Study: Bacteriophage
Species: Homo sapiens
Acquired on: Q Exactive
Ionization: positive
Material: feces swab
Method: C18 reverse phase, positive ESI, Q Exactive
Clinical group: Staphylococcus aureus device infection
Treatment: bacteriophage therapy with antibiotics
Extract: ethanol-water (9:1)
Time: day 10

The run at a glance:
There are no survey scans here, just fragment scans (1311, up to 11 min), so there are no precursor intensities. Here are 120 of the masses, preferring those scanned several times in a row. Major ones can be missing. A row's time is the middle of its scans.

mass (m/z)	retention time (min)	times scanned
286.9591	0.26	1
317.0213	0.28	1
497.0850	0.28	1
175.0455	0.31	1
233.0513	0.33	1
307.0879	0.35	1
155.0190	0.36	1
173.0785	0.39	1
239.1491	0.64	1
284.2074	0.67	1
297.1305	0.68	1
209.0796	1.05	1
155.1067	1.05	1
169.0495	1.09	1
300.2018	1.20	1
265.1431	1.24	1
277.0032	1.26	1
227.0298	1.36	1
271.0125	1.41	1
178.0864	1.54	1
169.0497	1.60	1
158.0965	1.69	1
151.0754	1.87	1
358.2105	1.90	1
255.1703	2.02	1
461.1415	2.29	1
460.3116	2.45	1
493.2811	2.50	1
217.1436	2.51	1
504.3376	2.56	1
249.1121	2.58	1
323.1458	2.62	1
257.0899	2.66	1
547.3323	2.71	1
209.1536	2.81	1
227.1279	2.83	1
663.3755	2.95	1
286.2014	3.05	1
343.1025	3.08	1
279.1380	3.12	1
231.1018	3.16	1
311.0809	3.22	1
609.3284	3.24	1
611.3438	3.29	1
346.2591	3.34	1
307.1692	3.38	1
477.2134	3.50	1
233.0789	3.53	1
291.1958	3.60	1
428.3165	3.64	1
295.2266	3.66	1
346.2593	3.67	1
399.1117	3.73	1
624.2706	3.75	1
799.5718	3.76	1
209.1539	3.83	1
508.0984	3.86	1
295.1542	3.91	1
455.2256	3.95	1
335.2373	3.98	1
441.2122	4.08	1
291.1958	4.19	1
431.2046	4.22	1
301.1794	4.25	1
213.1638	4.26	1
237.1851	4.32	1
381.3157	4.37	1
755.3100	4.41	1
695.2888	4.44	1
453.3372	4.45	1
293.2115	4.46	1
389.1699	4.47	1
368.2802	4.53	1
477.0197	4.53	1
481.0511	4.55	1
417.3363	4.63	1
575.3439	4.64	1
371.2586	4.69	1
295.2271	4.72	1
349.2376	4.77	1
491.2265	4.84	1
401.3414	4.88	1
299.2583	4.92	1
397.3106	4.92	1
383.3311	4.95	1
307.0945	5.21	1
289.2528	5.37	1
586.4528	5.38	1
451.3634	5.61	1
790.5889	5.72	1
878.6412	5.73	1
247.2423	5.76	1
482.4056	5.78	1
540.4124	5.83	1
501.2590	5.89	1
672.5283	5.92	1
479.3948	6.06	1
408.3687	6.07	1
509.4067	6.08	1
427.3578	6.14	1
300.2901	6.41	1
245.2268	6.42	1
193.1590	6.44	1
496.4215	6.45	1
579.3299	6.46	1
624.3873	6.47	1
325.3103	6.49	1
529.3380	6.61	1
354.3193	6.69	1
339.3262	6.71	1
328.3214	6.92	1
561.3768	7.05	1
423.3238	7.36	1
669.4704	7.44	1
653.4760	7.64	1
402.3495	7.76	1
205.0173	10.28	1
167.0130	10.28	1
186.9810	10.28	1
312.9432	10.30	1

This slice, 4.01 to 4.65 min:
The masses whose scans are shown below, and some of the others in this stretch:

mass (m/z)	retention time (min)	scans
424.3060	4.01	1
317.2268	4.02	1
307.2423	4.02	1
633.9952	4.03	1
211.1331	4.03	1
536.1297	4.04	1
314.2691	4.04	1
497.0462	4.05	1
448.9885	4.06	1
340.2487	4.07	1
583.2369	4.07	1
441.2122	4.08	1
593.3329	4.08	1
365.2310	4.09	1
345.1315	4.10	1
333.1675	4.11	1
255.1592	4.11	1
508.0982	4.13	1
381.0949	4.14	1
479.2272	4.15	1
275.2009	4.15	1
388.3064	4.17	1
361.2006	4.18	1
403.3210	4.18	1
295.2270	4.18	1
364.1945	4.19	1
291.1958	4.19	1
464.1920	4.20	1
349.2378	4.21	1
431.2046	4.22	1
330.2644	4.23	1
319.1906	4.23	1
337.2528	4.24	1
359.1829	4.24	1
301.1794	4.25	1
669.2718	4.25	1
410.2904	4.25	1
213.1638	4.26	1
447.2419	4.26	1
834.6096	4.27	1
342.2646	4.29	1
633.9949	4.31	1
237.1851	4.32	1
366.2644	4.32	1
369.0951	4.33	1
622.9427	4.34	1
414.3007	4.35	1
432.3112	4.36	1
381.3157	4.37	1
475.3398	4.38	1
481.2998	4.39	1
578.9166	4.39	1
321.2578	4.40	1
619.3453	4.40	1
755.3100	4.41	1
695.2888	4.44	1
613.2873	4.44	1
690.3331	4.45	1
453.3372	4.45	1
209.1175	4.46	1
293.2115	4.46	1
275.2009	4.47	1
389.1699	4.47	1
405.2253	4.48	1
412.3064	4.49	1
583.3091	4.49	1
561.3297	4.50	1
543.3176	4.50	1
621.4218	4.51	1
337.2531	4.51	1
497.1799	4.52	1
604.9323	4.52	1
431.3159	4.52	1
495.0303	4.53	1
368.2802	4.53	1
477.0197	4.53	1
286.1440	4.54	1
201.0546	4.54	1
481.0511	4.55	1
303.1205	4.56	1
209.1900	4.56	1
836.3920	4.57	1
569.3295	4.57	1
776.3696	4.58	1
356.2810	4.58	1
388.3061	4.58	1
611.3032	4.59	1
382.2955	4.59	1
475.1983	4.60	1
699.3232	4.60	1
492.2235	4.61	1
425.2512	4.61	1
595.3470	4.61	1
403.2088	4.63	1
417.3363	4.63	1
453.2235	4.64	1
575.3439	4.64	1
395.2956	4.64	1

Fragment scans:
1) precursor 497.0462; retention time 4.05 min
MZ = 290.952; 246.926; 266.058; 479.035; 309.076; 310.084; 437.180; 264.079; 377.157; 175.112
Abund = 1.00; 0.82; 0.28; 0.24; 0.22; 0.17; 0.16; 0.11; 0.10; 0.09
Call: Mass differences fit H2O to 479.035. No confident formula. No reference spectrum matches.

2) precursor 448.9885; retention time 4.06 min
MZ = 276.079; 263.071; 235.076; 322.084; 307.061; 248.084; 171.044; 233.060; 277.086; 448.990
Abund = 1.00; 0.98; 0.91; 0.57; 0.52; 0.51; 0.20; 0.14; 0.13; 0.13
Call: Ranked ion formulas (unconfirmed): C19H14BrO8+, score 0.10. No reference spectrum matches.

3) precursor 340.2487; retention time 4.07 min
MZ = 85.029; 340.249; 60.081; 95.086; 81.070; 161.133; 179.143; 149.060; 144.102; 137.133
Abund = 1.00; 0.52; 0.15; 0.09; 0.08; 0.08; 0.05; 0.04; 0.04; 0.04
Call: Level 3: CAR 12:2 | C19H33NO4 | [M+H]+.
Annotated peaks: 60.081: C3H10N+; 81.070: C6H9+; 85.029: C4H5O2+; 95.086: C7H11+; 149.060: C9H9O2+; 161.133: C12H17+; 179.143: C12H19O+; 340.249: precursor

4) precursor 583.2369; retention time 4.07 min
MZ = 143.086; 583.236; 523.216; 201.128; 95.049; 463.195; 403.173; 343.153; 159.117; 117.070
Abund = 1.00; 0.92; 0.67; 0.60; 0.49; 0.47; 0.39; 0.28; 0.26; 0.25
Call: Tentative composition C26H40NaO13+. (p = 0.74).
Annotated peaks: 95.049: C6H7O+; 117.070: C9H9+; 143.086: C11H11+; 159.117: C12H15+; 201.128: C14H17O+; 343.153: C18H24NaO5+; 403.173: C20H28NaO7+; 463.195: C22H32NaO9+; 523.216: C24H36NaO11+; 583.236: precursor

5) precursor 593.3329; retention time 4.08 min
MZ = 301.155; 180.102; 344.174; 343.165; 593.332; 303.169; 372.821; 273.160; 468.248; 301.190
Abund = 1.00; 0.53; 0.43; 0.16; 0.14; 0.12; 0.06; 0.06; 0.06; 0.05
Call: [M+H]+ of C33H44N4O6; best candidate, uncertain: Urobilinogen, CCC1=C(C)C(Cc2[nH]c(Cc3[nH]c(CC4NC(=O)C(C)=C4CC)c(C)c3CCC(=O)O)c(CCC(=O)O)c2C)NC1=O. (p = 0.55). Likely class: Tetrapyrroles and derivatives.
Candidates for C33H44N4O6 [M+H]+, with the chance of each: Urobilinogen, CCC1=C(C)C(Cc2[nH]c(Cc3[nH]c(CC4NC(=O)C(C)=C4CC)c(C)c3CCC(=O)O)c(CCC(=O)O)c2C)NC1=O: 55%; CCC=C(C)C(Cc1[nH]c(C=C2N=C(CC3NC(=O)C(C)=C3CC)C(C)=C2CCC(=O)O)c(CCC(=O)O)c1C)NC=O: 5%; not listed: 40%
Annotated peaks: 180.102: C10H14NO2+; 273.160: C16H21N2O2+; 301.155: C17H21N2O3+; 343.165: C19H23N2O4+; 344.174: C19H24N2O4+•; 593.332: precursor

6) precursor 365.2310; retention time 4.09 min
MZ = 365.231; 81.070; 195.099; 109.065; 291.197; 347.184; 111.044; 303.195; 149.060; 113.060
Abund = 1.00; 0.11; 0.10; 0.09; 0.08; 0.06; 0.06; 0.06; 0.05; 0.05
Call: Tentative composition C21H33O5+. A better scan would help confirm this. (p = 0.84).
Annotated peaks: 81.070: C6H9+; 109.065: C7H9O+; 111.044: C6H7O2+; 113.060: C6H9O2+; 149.060: C9H9O2+; 291.197: C18H27O3+; 365.231: precursor

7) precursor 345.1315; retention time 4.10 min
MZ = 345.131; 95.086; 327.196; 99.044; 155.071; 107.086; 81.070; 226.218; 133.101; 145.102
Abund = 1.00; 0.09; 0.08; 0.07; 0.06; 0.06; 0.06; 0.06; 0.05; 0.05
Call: Tentative composition C17H22NaO6+. This ion alone may not settle the call. (p = 0.85).
Annotated peaks: 81.070: C6H9+; 95.086: C7H11+; 99.044: C5H7O2+; 107.086: C8H11+; 133.101: C10H13+; 145.102: C11H13+; 155.071: C8H11O3+; 345.131: precursor

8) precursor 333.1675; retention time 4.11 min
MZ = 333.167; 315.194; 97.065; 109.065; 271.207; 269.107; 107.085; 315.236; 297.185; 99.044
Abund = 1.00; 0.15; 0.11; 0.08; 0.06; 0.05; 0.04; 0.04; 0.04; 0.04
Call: Tentative composition C17H26NaO5+. A better scan would help confirm this. (p = 0.69).
Annotated peaks: 97.065: C6H9O+; 99.044: C5H7O2+; 107.085: C8H11+; 109.065: C7H9O+; 333.167: precursor

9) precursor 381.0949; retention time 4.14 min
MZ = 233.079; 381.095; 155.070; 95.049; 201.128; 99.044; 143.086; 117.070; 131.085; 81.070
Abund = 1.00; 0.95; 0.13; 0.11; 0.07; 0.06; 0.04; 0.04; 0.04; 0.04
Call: Likely formula C19H18O7 ([M+Na]+, ion C19H18NaO7+). A better scan would help confirm this. (p = 0.72).
Annotated peaks: 95.049: C6H7O+; 99.044: C5H7O2+; 155.070: C8H11O3+; 233.079: C11H14NaO4+; 381.095: precursor

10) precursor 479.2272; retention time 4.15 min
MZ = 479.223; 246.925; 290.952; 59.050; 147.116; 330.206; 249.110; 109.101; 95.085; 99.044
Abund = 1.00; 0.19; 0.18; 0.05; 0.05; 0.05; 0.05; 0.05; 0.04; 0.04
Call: Small ions: 109.101 C8H13+, 99.044 C5H7O2+, 95.085 C7H11+, 59.050 C3H7O+. No confident formula. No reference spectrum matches.

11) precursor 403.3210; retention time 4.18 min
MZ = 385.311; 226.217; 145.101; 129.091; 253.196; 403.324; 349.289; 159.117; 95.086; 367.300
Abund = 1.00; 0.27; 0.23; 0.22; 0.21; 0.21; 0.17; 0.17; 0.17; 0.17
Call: The ion is C26H43O3+. (p = 1.00). Likely class: Steroids and steroid derivatives.
Annotated peaks: 95.086: C7H11+; 129.091: C7H13O2+; 145.101: C11H13+; 159.117: C12H15+; 349.289: C26H37+; 367.300: C26H39O+; 385.311: C26H41O2+; 403.324: precursor

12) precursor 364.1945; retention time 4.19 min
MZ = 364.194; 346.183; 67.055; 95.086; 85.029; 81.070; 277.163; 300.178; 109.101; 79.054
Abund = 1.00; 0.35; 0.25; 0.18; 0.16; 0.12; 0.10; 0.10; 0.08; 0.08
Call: Tentative composition C20H30NO3S+. (p = 0.87).
Annotated peaks: 67.055: C5H7+; 79.054: C6H7+; 81.070: C6H9+; 85.029: C4H5O2+; 95.086: C7H11+; 109.101: C8H13+; 277.163: C17H25OS+; 300.178: C19H26NS+; 346.183: C20H28NO2S+; 364.194: precursor

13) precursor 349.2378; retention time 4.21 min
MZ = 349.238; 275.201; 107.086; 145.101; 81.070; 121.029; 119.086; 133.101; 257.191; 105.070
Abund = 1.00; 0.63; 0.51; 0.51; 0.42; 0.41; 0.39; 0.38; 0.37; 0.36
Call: The ion is C21H33O4+. (p = 0.99).
Annotated peaks: 81.070: C6H9+; 105.070: C8H9+; 107.086: C8H11+; 119.086: C9H11+; 121.029: C7H5O2+; 133.101: C10H13+; 145.101: C11H13+; 257.191: C18H25O+; 275.201: C18H27O2+; 349.238: precursor

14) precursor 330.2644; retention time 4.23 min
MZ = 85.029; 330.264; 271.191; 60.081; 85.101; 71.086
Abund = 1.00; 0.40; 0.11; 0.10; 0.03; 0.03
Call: CAR 11:0, C18H35NO4, [M+H]+; acylcarnitine by its class-specific fragments.
Annotated peaks: 60.081: C3H10N+; 85.029: C4H5O2+; 271.191: C15H27O4+; 330.264: precursor

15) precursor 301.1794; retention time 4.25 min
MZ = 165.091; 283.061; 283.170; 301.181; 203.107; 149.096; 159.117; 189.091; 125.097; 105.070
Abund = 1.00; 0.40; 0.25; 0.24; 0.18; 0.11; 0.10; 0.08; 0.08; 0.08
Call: The ion is C19H25O3+. (p = 0.96).
Annotated peaks: 105.070: C8H9+; 125.097: C8H13O+; 149.096: C10H13O+; 159.117: C12H15+; 165.091: C10H13O2+; 189.091: C12H13O2+; 203.107: C13H15O2+; 283.170: C19H23O2+; 301.181: precursor

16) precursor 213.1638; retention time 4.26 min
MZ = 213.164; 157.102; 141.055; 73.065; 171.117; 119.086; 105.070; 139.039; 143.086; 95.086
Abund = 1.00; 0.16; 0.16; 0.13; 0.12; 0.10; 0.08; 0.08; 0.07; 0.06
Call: The ion is C16H21+. (p = 1.00).
Annotated peaks: 95.086: C7H11+; 105.070: C8H9+; 119.086: C9H11+; 143.086: C11H11+; 157.102: C12H13+; 171.117: C13H15+; 213.164: precursor

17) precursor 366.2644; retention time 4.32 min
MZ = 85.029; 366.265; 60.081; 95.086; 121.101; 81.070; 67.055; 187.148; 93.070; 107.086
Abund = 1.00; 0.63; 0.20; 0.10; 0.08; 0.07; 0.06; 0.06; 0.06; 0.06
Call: acylcarnitine; CAR 14:3; C21H35NO4; [M+H]+.
Annotated peaks: 60.081: C3H10N+; 67.055: C5H7+; 81.070: C6H9+; 85.029: C4H5O2+; 93.070: C7H9+; 95.086: C7H11+; 107.086: C8H11+; 121.101: C9H13+; 187.148: C14H19+; 366.265: precursor

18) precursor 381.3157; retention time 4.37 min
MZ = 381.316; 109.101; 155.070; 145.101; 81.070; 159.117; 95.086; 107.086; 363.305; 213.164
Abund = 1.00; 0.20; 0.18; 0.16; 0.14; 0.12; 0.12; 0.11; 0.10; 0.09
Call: The ion is C27H41O+. (p = 1.00). Likely class: Steroids and steroid derivatives. Possibly formed in the source.
Annotated peaks: 81.070: C6H9+; 95.086: C7H11+; 107.086: C8H11+; 109.101: C8H13+; 145.101: C11H13+; 159.117: C12H15+; 213.164: C16H21+; 363.305: C27H39+; 381.316: precursor

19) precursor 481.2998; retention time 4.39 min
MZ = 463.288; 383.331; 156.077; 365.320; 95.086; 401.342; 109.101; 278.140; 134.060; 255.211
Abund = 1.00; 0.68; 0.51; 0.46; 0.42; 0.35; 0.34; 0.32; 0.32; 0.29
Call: Likely formula C27H48O7S ([M+H-2H2O]+, ion C27H45O5S+). (p = 0.90).
Candidates for C27H48O7S [M+H-2H2O]+, with the chance of each: CC(CCCC(C)C1CCC2C3C(O)CC4CC(O)CCC4(C)C3CC(O)C12C)COS(=O)(=O)O (in silico): 10%; not listed: 90%
Annotated peaks: 95.086: C7H11+; 109.101: C8H13+; 255.211: C19H27+; 383.331: C27H43O+; 401.342: C27H45O2+; 463.288: C27H43O4S+

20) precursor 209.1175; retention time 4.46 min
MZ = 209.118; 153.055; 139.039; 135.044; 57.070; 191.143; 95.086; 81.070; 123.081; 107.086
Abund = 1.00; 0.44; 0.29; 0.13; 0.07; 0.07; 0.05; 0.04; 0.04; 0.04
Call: The ion is C12H17O3+. A better scan would help confirm this. (p = 0.97).
Annotated peaks: 57.070: C4H9+; 81.070: C6H9+; 95.086: C7H11+; 107.086: C8H11+; 123.081: C8H11O+; 135.044: C8H7O2+; 139.039: C7H7O3+; 153.055: C8H9O3+; 209.118: precursor

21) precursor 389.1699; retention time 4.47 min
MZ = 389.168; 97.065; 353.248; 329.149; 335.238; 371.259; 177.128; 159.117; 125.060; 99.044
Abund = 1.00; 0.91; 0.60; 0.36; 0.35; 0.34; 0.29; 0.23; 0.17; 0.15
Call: Likely formula C16H31O7P ([M+Na]+, ion C16H31NaO7P+). A better scan would help confirm this. (p = 0.84).
Annotated peaks: 97.065: C6H9O+; 99.044: C5H7O2+; 125.060: C7H9O2+; 159.117: C12H15+; 177.128: C12H17O+; 329.149: C14H27NaO5P+; 389.168: precursor

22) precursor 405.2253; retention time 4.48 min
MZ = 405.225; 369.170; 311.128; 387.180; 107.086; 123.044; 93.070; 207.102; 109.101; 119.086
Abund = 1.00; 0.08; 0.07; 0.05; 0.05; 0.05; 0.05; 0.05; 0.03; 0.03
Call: Tentative composition C21H34NaO6+. This ion alone may not settle the call. (p = 0.82).
Annotated peaks: 93.070: C7H9+; 107.086: C8H11+; 109.101: C8H13+; 119.086: C9H11+; 123.044: C7H7O2+; 207.102: C12H15O3+; 405.225: precursor

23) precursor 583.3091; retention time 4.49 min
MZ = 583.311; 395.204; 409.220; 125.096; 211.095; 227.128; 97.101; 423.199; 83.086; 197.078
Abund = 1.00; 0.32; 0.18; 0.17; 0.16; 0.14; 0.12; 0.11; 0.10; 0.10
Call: Tentative composition C28H48NaO11+. (p = 0.57).
Annotated peaks: 83.086: C6H11+; 97.101: C7H13+; 125.096: C8H13O+; 197.078: C8H14NaO4+; 211.095: C9H16NaO4+; 227.128: C12H19O4+; 395.204: C19H32NaO7+; 409.220: C20H34NaO7+; 423.199: C20H32NaO8+; 583.311: precursor

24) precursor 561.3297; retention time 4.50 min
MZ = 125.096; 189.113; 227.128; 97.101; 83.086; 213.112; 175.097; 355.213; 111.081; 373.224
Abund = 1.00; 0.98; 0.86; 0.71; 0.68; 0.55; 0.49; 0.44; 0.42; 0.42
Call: Tentative composition C28H49O11+.
Annotated peaks: 83.086: C6H11+; 97.101: C7H13+; 111.081: C7H11O+; 125.096: C8H13O+; 175.097: C8H15O4+; 189.113: C9H17O4+; 213.112: C11H17O4+; 227.128: C12H19O4+; 355.213: C19H31O6+

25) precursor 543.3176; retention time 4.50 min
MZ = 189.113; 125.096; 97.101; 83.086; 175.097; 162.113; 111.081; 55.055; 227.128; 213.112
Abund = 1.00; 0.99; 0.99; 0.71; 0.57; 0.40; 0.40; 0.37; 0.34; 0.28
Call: Tentative composition C28H47O10+. A better scan would help confirm this. (p = 0.85).
Annotated peaks: 55.055: C4H7+; 83.086: C6H11+; 97.101: C7H13+; 111.081: C7H11O+; 125.096: C8H13O+; 175.097: C8H15O4+; 189.113: C9H17O4+; 213.112: C11H17O4+; 227.128: C12H19O4+

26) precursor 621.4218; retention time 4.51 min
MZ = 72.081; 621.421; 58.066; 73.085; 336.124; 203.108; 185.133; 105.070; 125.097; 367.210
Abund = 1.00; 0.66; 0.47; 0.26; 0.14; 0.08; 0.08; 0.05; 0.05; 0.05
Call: Tentative composition C30H62NaO11+. This ion alone may not settle the call. Much of the strong signal is not assigned to this ion.

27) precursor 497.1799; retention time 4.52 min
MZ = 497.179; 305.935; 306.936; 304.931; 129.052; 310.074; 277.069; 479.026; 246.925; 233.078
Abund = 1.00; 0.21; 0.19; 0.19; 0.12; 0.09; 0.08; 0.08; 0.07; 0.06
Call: Tentative composition C25H30NaO9+. A better scan would help confirm this.

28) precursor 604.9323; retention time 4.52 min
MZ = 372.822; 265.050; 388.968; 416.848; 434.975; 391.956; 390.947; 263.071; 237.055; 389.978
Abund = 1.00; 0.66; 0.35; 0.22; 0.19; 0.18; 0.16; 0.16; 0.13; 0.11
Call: Reads as inorganic or metal-containing ion. (p = 0.80)

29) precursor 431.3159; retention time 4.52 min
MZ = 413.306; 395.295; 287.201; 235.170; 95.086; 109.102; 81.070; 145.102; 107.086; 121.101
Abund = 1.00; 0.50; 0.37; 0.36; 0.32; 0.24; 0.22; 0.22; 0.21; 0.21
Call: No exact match. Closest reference: 9-acetyl-17-hydroxy-10,14-dimethyl-20-oxahexacyclo[11.9.0.0<2,10>.0<4,9>.0<14, 19>.0<19,21>]docosane, CC(=O)C12CCCCC1CC1C3CC4OC45CC(O)CCC5(C)C3CCC12C ([M+H]+ 387.2894), shifted by +44.0262 (+C2H4O). That gives C27H42O4 ([M+H]+). Treat the relationship as a lead only.
Annotated peaks: 81.070: C6H9+; 95.086: C7H11+; 107.086: C8H11+; 109.102: C8H13+; 121.101: C9H13+; 145.102: C11H13+; 235.170: C15H23O2+; 395.295: C27H39O2+; 413.306: C27H41O3+

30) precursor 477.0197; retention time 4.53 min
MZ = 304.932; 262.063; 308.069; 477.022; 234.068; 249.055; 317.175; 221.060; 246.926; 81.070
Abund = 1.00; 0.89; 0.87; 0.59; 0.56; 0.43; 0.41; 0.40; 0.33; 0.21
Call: Small ions: 81.070 C6H9+. No confident formula. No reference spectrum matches.

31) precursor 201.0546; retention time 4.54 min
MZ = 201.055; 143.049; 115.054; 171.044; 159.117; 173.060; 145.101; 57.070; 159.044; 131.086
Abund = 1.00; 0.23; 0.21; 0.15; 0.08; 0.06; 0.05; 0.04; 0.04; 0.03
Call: Likely Piperic Acid, O=C(O)C=CC=Cc1ccc2c(c1)OCO2 (C12H10O4, [M+H-H2O]+). A better scan would help confirm this. (p = 0.79).
Candidates for C12H10O4 [M+H-H2O]+, with the chance of each: Piperic Acid, O=C(O)C=CC=Cc1ccc2c(c1)OCO2: 79%; not listed: 21%
Annotated peaks: 115.054: C9H7+; 143.049: C10H7O+; 159.044: C10H7O2+; 171.044: C11H7O2+; 173.060: C11H9O2+; 201.055: precursor

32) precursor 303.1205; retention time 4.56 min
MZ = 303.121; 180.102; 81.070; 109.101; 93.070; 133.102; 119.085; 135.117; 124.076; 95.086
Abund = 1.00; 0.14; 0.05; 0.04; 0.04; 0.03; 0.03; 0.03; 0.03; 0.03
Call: Likely formula C15H20O5 ([M+Na]+, ion C15H20NaO5+). (p = 0.95).
Annotated peaks: 81.070: C6H9+; 93.070: C7H9+; 95.086: C7H11+; 109.101: C8H13+; 119.085: C9H11+; 133.102: C10H13+; 135.117: C10H15+; 303.121: precursor

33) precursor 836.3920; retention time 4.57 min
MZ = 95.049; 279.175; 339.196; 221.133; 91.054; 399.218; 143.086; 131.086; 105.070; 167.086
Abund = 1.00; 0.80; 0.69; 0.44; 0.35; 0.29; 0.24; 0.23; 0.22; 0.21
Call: Small ions: 143.086 C11H11+, 131.086 C10H11+, 105.070 C8H9+, 95.049 C6H7O+, 91.054 C7H7+. Possible markers: 91.054 (benzyl or tropylium). No confident formula. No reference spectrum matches.

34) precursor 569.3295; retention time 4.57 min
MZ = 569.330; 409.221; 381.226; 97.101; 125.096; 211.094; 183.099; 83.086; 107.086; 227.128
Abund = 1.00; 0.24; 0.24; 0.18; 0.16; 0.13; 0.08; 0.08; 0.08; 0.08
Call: Tentative composition C28H50NaO10+.
Annotated peaks: 83.086: C6H11+; 97.101: C7H13+; 107.086: C8H11+; 125.096: C8H13O+; 183.099: C8H16NaO3+; 211.094: C9H16NaO4+; 227.128: C12H19O4+; 381.226: C19H34NaO6+; 409.221: C20H34NaO7+; 569.330: precursor

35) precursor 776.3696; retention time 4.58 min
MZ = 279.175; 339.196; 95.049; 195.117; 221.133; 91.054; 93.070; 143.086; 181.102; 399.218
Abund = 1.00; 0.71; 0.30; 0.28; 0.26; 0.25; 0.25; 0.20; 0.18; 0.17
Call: Likely formula C36H54O17 ([M+NH4]+, ion C36H58NO17+). (p = 0.84).
Annotated peaks: 91.054: C7H7+; 93.070: C7H9+; 95.049: C6H7O+; 143.086: C11H11+; 181.102: C14H13+; 195.117: C15H15+; 221.133: C17H17+; 279.175: C20H23O+; 339.196: C22H27O3+; 399.218: C24H31O5+

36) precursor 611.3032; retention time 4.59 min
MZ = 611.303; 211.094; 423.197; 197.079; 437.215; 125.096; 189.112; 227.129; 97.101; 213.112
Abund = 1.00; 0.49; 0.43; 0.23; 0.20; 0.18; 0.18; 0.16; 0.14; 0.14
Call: Tentative composition C29H48NaO12+.
Annotated peaks: 97.101: C7H13+; 125.096: C8H13O+; 189.112: C9H17O4+; 197.079: C8H14NaO4+; 211.094: C9H16NaO4+; 213.112: C11H17O4+; 227.129: C12H19O4+; 437.215: C21H34NaO8+; 611.303: precursor

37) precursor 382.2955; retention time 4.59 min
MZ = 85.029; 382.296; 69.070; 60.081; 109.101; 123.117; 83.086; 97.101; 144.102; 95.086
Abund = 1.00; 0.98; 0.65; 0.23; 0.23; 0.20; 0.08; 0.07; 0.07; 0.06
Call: acylcarnitine; CAR 15:2; C22H39NO4; [M+H]+. The chain is known only by its carbons and double bonds.
Annotated peaks: 60.081: C3H10N+; 69.070: C5H9+; 83.086: C6H11+; 85.029: C4H5O2+; 95.086: C7H11+; 97.101: C7H13+; 109.101: C8H13+; 123.117: C9H15+; 144.102: C7H14NO2+; 382.296: precursor

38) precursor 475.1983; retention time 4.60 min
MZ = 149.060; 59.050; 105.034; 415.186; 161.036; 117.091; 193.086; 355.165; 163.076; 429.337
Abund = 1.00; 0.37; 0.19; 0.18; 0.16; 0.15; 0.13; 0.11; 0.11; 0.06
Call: Tentative composition C25H31O9+. A better scan would help confirm this. (p = 0.68).
Annotated peaks: 59.050: C3H7O+; 105.034: C7H5O+; 117.091: C6H13O2+; 149.060: C9H9O2+; 163.076: C10H11O2+; 193.086: C11H13O3+

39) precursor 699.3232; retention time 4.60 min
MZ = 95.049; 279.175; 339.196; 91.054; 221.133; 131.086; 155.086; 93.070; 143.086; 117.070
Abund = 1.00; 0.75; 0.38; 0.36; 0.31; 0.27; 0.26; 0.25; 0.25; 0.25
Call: Tentative composition C34H51O15+. (p = 0.78).
Annotated peaks: 91.054: C7H7+; 93.070: C7H9+; 95.049: C6H7O+; 117.070: C9H9+; 131.086: C10H11+; 143.086: C11H11+; 155.086: C12H11+; 221.133: C17H17+; 279.175: C20H23O+; 339.196: C22H27O3+

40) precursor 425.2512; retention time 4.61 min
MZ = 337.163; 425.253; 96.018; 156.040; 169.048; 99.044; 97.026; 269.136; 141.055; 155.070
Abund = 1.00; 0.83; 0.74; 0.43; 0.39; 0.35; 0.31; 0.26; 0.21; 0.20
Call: Likely formula C21H38O7 ([M+Na]+, ion C21H38NaO7+). (p = 0.91).
Annotated peaks: 97.026: C3H6NaO2+; 99.044: C5H7O2+; 141.055: C7H9O3+; 155.070: C8H11O3+; 169.048: C6H10NaO4+; 269.136: C12H22NaO5+; 337.163: C16H26NaO6+; 425.253: precursor

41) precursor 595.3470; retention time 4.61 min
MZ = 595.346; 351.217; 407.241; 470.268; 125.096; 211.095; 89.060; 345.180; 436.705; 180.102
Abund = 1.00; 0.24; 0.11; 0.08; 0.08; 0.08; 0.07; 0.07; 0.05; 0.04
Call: Small ions: 125.096 C8H13O+, 89.060 C4H9O2+. Possible markers: 89.060 (polyethylene glycol unit). No confident formula. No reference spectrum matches.

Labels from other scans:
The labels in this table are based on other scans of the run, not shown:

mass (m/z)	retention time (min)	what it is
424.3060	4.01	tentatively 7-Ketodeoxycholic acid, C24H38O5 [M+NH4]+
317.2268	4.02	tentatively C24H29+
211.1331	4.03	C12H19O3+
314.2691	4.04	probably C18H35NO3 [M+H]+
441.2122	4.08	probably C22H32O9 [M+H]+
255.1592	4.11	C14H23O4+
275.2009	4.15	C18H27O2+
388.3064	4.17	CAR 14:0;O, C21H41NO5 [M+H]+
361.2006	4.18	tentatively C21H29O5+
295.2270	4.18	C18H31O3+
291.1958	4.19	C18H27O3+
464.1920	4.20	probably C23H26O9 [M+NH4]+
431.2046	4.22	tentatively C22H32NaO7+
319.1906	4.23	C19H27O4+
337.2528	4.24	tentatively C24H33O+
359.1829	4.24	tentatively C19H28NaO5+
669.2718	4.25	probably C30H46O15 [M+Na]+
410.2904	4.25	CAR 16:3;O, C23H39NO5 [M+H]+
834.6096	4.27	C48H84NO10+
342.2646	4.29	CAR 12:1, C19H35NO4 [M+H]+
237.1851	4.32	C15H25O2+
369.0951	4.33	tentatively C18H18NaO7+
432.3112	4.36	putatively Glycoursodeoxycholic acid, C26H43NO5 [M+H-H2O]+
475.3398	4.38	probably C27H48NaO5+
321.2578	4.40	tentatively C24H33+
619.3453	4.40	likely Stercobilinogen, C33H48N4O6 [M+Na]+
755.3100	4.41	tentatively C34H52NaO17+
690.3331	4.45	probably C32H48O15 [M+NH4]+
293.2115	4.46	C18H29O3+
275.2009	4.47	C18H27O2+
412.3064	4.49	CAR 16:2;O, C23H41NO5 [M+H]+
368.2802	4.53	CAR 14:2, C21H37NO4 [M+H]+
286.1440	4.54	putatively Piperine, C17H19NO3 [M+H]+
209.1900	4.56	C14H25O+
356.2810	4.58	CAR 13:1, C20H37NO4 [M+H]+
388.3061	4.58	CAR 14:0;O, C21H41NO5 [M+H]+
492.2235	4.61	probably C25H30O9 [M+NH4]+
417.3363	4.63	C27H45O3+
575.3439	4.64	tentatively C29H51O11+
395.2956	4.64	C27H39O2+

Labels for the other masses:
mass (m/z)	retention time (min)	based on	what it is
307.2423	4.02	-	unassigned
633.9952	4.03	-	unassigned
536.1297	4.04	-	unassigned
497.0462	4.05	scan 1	unassigned
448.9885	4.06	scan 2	unassigned
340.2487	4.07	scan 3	CAR 12:2, C19H33NO4 [M+H]+
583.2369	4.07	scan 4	tentatively C26H40NaO13+
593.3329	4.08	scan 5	tentatively Urobilinogen, C33H44N4O6 [M+H]+
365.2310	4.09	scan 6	tentatively C21H33O5+
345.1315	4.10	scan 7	tentatively C17H22NaO6+
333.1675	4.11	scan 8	tentatively C17H26NaO5+
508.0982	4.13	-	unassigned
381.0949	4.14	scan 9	probably C19H18O7 [M+Na]+
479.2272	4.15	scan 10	unassigned
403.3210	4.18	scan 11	C26H43O3+
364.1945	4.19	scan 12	tentatively C20H30NO3S+
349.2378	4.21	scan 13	C21H33O4+
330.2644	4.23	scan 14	CAR 11:0, C18H35NO4 [M+H]+
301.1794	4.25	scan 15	C19H25O3+
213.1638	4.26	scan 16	C16H21+
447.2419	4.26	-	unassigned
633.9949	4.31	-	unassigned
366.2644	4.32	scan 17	CAR 14:3, C21H35NO4 [M+H]+
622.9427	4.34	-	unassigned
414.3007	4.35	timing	probably [M+H-2H2O]+ of the molecule that gives 432.3112 (putatively Glycoursodeoxycholic acid)
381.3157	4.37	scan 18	C27H41O+
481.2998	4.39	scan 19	probably C27H48O7S [M+H-2H2O]+
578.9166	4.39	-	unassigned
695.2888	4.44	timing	probably [M+Na]+ of the molecule that gives 690.3331 (C32H48O15)
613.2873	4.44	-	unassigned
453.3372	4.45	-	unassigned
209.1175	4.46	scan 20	probably C12H17O3+
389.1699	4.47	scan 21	probably C16H31O7P [M+Na]+
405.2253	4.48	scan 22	tentatively C21H34NaO6+
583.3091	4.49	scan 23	tentatively C28H48NaO11+
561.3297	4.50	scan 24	tentatively C28H49O11+
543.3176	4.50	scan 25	tentatively C28H47O10+
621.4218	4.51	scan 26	tentatively C30H62NaO11+ (the spectrum may be mixed)
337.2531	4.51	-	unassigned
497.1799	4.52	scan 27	tentatively C25H30NaO9+
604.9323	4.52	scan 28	probably an inorganic or metal-containing ion
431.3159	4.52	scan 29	probably C27H42O4 [M+H]+
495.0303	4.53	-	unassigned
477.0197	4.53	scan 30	unassigned
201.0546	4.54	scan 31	likely Piperic Acid, C12H10O4 [M+H-H2O]+
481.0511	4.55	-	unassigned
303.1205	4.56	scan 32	probably C15H20O5 [M+Na]+
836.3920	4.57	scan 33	unassigned
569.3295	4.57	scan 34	tentatively C28H50NaO10+
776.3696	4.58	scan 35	probably C36H54O17 [M+NH4]+
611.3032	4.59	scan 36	tentatively C29H48NaO12+
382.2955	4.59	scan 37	CAR 15:2, C22H39NO4 [M+H]+
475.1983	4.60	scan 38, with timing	probably [M+H]+ of the molecule that gives 492.2235 (C25H30O9)
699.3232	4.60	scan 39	tentatively C34H51O15+
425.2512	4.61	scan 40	probably C21H38O7 [M+Na]+
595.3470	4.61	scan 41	unassigned
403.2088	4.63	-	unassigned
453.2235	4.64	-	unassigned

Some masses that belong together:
- At 4.36 min, 2 masses probably come from one molecule, putatively Glycoursodeoxycholic acid (C26H43NO5): 432.3112 [M+H-H2O]+ and 414.3007 [M+H-2H2O]+.
- At 4.45 min, 2 masses probably come from one molecule, C32H48O15: 690.3331 [M+NH4]+ and 695.2888 [M+Na]+.
- At 4.61 min, 2 masses probably come from one molecule, C25H30O9: 492.2235 [M+NH4]+ and 475.1983 [M+H]+.